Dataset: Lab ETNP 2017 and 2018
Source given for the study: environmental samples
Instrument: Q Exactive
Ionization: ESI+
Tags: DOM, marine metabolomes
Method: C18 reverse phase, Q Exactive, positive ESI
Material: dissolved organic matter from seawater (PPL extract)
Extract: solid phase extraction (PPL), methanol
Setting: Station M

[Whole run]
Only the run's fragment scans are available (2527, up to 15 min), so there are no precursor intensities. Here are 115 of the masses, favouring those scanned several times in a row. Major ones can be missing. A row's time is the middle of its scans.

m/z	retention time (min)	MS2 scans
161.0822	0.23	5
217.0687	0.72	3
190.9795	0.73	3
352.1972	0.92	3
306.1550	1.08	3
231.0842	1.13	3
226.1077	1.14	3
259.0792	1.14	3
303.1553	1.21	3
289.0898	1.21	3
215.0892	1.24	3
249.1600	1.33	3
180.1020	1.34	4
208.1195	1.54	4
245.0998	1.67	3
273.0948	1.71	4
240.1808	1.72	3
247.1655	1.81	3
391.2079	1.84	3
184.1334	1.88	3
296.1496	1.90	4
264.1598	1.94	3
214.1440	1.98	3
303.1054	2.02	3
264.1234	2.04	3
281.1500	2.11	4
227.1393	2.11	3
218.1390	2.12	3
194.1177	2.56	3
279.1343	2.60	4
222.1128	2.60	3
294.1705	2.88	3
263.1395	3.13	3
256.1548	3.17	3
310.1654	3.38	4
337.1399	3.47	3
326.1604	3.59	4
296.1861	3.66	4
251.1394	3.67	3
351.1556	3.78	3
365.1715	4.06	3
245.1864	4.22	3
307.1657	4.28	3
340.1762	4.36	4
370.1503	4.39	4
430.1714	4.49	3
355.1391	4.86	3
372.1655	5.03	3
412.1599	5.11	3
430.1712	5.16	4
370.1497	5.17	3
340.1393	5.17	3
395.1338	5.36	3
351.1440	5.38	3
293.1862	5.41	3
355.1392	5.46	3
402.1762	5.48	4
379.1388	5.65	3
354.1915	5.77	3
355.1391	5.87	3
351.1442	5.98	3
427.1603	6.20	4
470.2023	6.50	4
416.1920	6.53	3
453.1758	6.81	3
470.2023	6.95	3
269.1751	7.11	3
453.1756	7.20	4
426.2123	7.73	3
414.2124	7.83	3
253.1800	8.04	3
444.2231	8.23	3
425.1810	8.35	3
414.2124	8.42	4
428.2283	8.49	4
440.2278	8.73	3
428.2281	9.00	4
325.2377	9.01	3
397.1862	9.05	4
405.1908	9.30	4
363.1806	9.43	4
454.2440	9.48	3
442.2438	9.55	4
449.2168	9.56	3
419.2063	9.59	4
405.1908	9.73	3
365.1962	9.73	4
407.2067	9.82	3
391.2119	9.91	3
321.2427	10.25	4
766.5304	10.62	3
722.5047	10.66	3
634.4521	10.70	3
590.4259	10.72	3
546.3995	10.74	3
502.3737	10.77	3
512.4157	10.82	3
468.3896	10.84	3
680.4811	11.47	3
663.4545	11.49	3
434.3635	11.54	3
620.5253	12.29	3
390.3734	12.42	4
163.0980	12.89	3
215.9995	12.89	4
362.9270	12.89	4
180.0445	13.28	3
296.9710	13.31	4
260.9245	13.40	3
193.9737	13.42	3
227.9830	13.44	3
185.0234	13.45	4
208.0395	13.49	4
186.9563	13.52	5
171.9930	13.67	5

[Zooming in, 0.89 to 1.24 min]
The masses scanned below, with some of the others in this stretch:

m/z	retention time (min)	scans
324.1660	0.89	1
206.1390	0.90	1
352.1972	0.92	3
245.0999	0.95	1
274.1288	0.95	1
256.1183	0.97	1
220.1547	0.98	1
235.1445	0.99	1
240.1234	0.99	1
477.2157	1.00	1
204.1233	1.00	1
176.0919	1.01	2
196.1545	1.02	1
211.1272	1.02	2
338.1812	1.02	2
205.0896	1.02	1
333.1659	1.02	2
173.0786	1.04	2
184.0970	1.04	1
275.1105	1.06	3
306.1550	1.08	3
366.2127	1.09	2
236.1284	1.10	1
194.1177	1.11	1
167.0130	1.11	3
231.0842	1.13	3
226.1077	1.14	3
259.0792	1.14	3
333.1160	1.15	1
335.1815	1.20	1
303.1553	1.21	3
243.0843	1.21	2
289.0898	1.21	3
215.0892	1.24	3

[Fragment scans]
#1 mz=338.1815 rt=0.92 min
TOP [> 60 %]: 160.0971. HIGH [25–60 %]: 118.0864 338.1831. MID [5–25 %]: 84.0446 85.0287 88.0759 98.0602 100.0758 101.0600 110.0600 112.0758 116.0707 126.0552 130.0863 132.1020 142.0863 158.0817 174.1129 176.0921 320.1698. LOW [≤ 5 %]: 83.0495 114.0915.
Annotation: Fragment formulas: 174.1129 C8H16NO3+, 160.0971 C7H14NO3+, 118.0864 C5H12NO2+. Composition C14H28NO8+; not identified further. Likely class: Organooxygen compounds.

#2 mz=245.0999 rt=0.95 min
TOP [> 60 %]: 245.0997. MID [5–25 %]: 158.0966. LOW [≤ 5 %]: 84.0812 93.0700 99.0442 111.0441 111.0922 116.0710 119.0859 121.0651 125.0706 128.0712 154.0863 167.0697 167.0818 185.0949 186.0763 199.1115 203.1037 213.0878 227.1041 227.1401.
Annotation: Low-mass fragments fit 128.0712 C6H10NO2+, 121.0651 C8H9O+, 116.0710 C5H10NO2+, 111.0922 C6H11N2+, 84.0812 C5H10N+.

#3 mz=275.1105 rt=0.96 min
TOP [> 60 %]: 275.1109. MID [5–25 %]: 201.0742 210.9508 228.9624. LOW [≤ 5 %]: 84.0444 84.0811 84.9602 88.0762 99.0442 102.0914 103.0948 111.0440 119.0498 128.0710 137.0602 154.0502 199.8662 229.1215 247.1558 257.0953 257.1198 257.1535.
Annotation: Low-mass fragments fit 128.0710 C6H10NO2+, 111.0440 C6H7O2+, 102.0914 C5H12NO+, 88.0762 C4H10NO+, 84.0811 C5H10N+.

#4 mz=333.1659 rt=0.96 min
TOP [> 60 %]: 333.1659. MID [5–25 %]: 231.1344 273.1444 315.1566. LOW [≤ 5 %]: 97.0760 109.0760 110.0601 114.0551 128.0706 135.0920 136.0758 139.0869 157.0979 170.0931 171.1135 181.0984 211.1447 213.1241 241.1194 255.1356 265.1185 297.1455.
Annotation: Ion C14H25N2O7+, likely [M+H]+ of C14H24N2O7; structure open.

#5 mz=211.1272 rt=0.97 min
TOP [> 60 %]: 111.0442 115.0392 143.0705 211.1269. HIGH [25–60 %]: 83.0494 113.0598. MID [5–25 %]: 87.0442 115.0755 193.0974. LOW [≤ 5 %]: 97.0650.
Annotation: Not annotated.

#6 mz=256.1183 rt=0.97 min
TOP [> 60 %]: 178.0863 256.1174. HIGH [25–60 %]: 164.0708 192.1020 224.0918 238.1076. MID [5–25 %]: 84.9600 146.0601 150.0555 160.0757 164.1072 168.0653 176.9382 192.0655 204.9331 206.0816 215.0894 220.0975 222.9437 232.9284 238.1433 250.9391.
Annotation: Composition C12H18NO5+; not identified further.

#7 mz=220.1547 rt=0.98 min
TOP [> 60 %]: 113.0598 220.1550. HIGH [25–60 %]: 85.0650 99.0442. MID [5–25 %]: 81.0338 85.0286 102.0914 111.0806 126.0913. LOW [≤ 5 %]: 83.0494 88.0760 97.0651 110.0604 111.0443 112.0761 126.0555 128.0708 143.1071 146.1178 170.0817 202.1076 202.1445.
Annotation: Peaks explained: 113.0598 C6H9O2+, 111.0806 C7H11O+, 99.0442 C5H7O2+, 85.0650 C5H9O+. Composition C10H22NO4+; not identified further.

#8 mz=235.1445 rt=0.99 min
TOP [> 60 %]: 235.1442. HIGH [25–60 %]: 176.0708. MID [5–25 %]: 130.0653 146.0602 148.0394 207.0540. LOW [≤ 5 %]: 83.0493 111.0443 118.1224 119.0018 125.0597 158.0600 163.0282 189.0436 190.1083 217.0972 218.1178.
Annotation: Assigned product ions: 176.0708 C10H10NO2+, 148.0394 C8H6NO2+, 146.0602 C9H8NO+. Ion C13H19N2O2+, likely [M]+ of C13H19N2O2; structure open.
Possible structures for C13H19N2O2 [M]+ (probability):
C[N+](C)(C)CCC1(O)C(=O)Nc2ccccc21 (in silico) (18%)
other (82%)

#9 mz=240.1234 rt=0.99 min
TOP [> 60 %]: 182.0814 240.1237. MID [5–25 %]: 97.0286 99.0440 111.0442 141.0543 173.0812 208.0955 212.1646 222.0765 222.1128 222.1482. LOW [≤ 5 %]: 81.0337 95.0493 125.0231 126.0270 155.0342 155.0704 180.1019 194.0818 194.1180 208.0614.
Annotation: Fragment formulas: 222.1128 C12H16NO3+, 182.0814 C9H12NO3+, 173.0812 C8H13O4+, 141.0543 C7H9O3+, 99.0440 C5H7O2+, 97.0286 C5H5O2+. Ion C12H18NO4+, likely [M+H]+ of C12H17NO4; structure open.
Possible structures for C12H17NO4 [M+H]+ (probability):
CC(=O)CC(C)NC(Cc1ccco1)C(=O)O (in silico) (8%)
CC(CO)NC(Cc1ccc(O)cc1)C(=O)O (4%)
3-(4-hydroxyphenyl)-2-(2-hydroxypropylamino)propanoic acid, CC(O)CNC(Cc1ccc(O)cc1)C(=O)O (4%)
other (84%)

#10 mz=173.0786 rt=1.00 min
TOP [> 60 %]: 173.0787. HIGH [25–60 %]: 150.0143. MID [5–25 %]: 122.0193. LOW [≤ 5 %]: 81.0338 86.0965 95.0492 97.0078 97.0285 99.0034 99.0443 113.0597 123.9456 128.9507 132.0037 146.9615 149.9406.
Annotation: Peaks explained: 113.0597 C6H9O2+, 99.0443 C5H7O2+, 81.0338 C5H5O+. Ion formula probably C6H14NaO4+.

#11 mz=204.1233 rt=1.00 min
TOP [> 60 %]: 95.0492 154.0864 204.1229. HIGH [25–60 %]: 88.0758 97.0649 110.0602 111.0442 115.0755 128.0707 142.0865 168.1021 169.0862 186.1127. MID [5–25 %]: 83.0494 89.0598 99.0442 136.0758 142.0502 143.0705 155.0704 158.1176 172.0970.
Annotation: Assigned ions: 154.0864 C8H12NO2+, 95.0492 C6H7O+. Composition C9H18NO4+; not identified further.

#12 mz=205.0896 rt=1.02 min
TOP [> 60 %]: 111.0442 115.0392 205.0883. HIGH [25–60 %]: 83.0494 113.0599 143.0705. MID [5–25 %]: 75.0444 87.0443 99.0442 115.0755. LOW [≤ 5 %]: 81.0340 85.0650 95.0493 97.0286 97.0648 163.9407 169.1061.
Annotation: Fragments: 143.0705 C7H11O3+, 115.0392 C5H7O3+, 113.0599 C6H9O2+, 111.0442 C6H7O2+, 87.0443 C4H7O2+, 83.0494 C5H7O+. Ion formula probably C9H17O3S+.
Possible structures for C9H17O3S [M]+ (probability):
COC(=O)CCC(=O)CC[S+](C)C (in silico) (14%)
other (86%)

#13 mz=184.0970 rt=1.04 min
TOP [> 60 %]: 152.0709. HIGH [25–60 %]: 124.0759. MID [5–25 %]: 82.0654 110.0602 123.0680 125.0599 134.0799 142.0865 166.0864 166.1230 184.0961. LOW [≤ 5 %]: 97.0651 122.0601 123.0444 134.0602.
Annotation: Assigned ions: 152.0709 C8H10NO2+, 142.0865 C7H12NO2+, 125.0599 C7H9O2+, 124.0759 C7H10NO+. Composition C9H14NO3+; not identified further.

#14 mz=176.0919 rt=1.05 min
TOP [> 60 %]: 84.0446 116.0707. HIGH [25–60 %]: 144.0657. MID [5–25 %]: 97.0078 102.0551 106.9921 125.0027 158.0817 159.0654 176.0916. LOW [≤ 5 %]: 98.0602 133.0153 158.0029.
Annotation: Assigned product ions: 159.0654 C7H11O4+, 144.0657 C6H10NO3+, 116.0707 C5H10NO2+, 84.0446 C4H6NO+. [M+H]+ of C7H13NO4; best candidate, uncertain: dimethyl 2-aminopentanedioate, COC(=O)CCC(N)C(=O)OC. Likely class: Carboxylic acids and derivatives.
Possible structures for C7H13NO4 [M+H]+ (probability):
dimethyl 2-aminopentanedioate, COC(=O)CCC(N)C(=O)OC (69%)
other (31%)

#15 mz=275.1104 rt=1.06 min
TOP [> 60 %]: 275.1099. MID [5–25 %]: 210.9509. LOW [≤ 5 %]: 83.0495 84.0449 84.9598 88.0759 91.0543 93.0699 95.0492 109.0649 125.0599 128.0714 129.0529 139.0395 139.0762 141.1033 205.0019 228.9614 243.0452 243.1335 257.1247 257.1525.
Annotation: Ion formula probably C10H20NaO7+. This scan alone may not settle the call.

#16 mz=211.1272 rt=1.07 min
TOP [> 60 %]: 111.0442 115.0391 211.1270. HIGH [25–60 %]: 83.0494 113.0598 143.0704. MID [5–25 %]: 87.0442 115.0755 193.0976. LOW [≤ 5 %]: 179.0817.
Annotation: Unassigned.

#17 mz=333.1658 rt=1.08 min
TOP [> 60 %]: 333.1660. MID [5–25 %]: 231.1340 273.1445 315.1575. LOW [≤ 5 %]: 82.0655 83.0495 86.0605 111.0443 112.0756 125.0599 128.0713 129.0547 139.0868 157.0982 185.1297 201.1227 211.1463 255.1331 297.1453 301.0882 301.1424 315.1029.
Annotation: Ion C14H25N2O7+, likely [M+H]+ of C14H24N2O7; structure open.
Possible structures for C14H24N2O7 [M+H]+ (probability):
Spectinomycin, CNC1C(O)C(NC)C2OC3(O)C(=O)CC(C)OC3OC2C1O (45%)
COC1=C(NCCO)CC(O)(CO)CC1=NC(C(=O)O)C(C)O (in silico) (4%)
other (51%)

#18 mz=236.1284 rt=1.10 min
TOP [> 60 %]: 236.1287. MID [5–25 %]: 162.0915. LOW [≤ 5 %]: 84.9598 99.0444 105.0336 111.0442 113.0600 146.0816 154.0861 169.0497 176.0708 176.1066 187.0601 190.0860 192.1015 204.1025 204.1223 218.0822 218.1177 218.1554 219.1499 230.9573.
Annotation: Fragment formulas: 218.1177 C13H16NO2+, 176.1066 C11H14NO+, 162.0915 C10H12NO+, 105.0336 C7H5O+. Composition C13H18NO3+; not identified further.

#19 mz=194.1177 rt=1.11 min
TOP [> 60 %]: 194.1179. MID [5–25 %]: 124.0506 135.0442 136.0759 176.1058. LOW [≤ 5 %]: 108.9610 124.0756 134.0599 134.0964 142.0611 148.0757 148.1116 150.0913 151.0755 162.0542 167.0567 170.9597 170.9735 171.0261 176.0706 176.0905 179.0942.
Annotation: Fragment formulas: 148.1116 C10H14N+, 148.0757 C9H10NO+, 136.0759 C8H10NO+, 135.0442 C8H7O2+, 134.0599 C8H8NO+, 124.0756 C7H10NO+. Composition C11H16NO2+; not identified further. Possibly formed in the source.

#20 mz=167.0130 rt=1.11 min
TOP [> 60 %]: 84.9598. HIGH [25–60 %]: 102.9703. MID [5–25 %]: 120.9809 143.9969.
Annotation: Likely inorganic or metal-containing ion.

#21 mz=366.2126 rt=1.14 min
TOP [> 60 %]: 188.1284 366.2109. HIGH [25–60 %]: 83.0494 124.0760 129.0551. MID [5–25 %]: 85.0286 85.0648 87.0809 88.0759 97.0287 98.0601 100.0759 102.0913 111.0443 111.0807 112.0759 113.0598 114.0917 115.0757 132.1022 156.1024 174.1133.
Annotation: Fragments: 188.1284 C9H18NO3+, 129.0551 C6H9O3+, 124.0760 C7H10NO+. Ion C16H32NO8+, likely [M+H]+ of C16H31NO8; structure open.

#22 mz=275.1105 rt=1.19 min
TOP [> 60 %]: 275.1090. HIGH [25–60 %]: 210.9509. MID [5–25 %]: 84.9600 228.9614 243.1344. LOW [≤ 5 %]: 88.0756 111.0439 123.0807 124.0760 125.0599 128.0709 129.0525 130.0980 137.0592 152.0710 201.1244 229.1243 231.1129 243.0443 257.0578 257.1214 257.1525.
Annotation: Composition C10H20NaO7+; not identified further. This scan alone may not settle the call.

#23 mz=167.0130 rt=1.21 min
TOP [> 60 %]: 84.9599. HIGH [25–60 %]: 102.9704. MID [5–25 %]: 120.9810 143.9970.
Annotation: Likely inorganic or metal-containing ion.

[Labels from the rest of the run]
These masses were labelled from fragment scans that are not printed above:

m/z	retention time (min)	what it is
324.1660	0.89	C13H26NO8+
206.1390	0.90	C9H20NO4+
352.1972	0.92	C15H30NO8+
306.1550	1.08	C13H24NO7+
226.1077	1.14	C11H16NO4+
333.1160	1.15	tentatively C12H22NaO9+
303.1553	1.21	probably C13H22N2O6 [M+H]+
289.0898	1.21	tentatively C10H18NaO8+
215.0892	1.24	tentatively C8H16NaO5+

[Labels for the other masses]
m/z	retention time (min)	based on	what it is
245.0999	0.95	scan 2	unknown
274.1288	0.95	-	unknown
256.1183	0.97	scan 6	C12H18NO5+
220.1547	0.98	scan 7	C10H22NO4+
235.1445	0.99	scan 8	probably C13H19N2O2 [M]+
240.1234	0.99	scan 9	probably C12H17NO4 [M+H]+
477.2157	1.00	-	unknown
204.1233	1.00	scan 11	C9H18NO4+
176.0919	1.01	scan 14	tentatively dimethyl 2-aminopentanedioate, C7H13NO4 [M+H]+
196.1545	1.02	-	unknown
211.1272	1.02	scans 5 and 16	unknown
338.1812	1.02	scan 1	C14H28NO8+
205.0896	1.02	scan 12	tentatively C9H17O3S+
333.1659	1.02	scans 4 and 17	probably C14H24N2O7 [M+H]+
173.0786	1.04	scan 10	tentatively C6H14NaO4+
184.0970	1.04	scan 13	C9H14NO3+
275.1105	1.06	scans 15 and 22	tentatively C10H20NaO7+
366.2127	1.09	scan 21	probably C16H31NO8 [M+H]+
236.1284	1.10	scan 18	C13H18NO3+
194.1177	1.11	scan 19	C11H16NO2+
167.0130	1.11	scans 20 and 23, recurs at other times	probably an inorganic or metal-containing ion (perhaps background, or a peak's tail)
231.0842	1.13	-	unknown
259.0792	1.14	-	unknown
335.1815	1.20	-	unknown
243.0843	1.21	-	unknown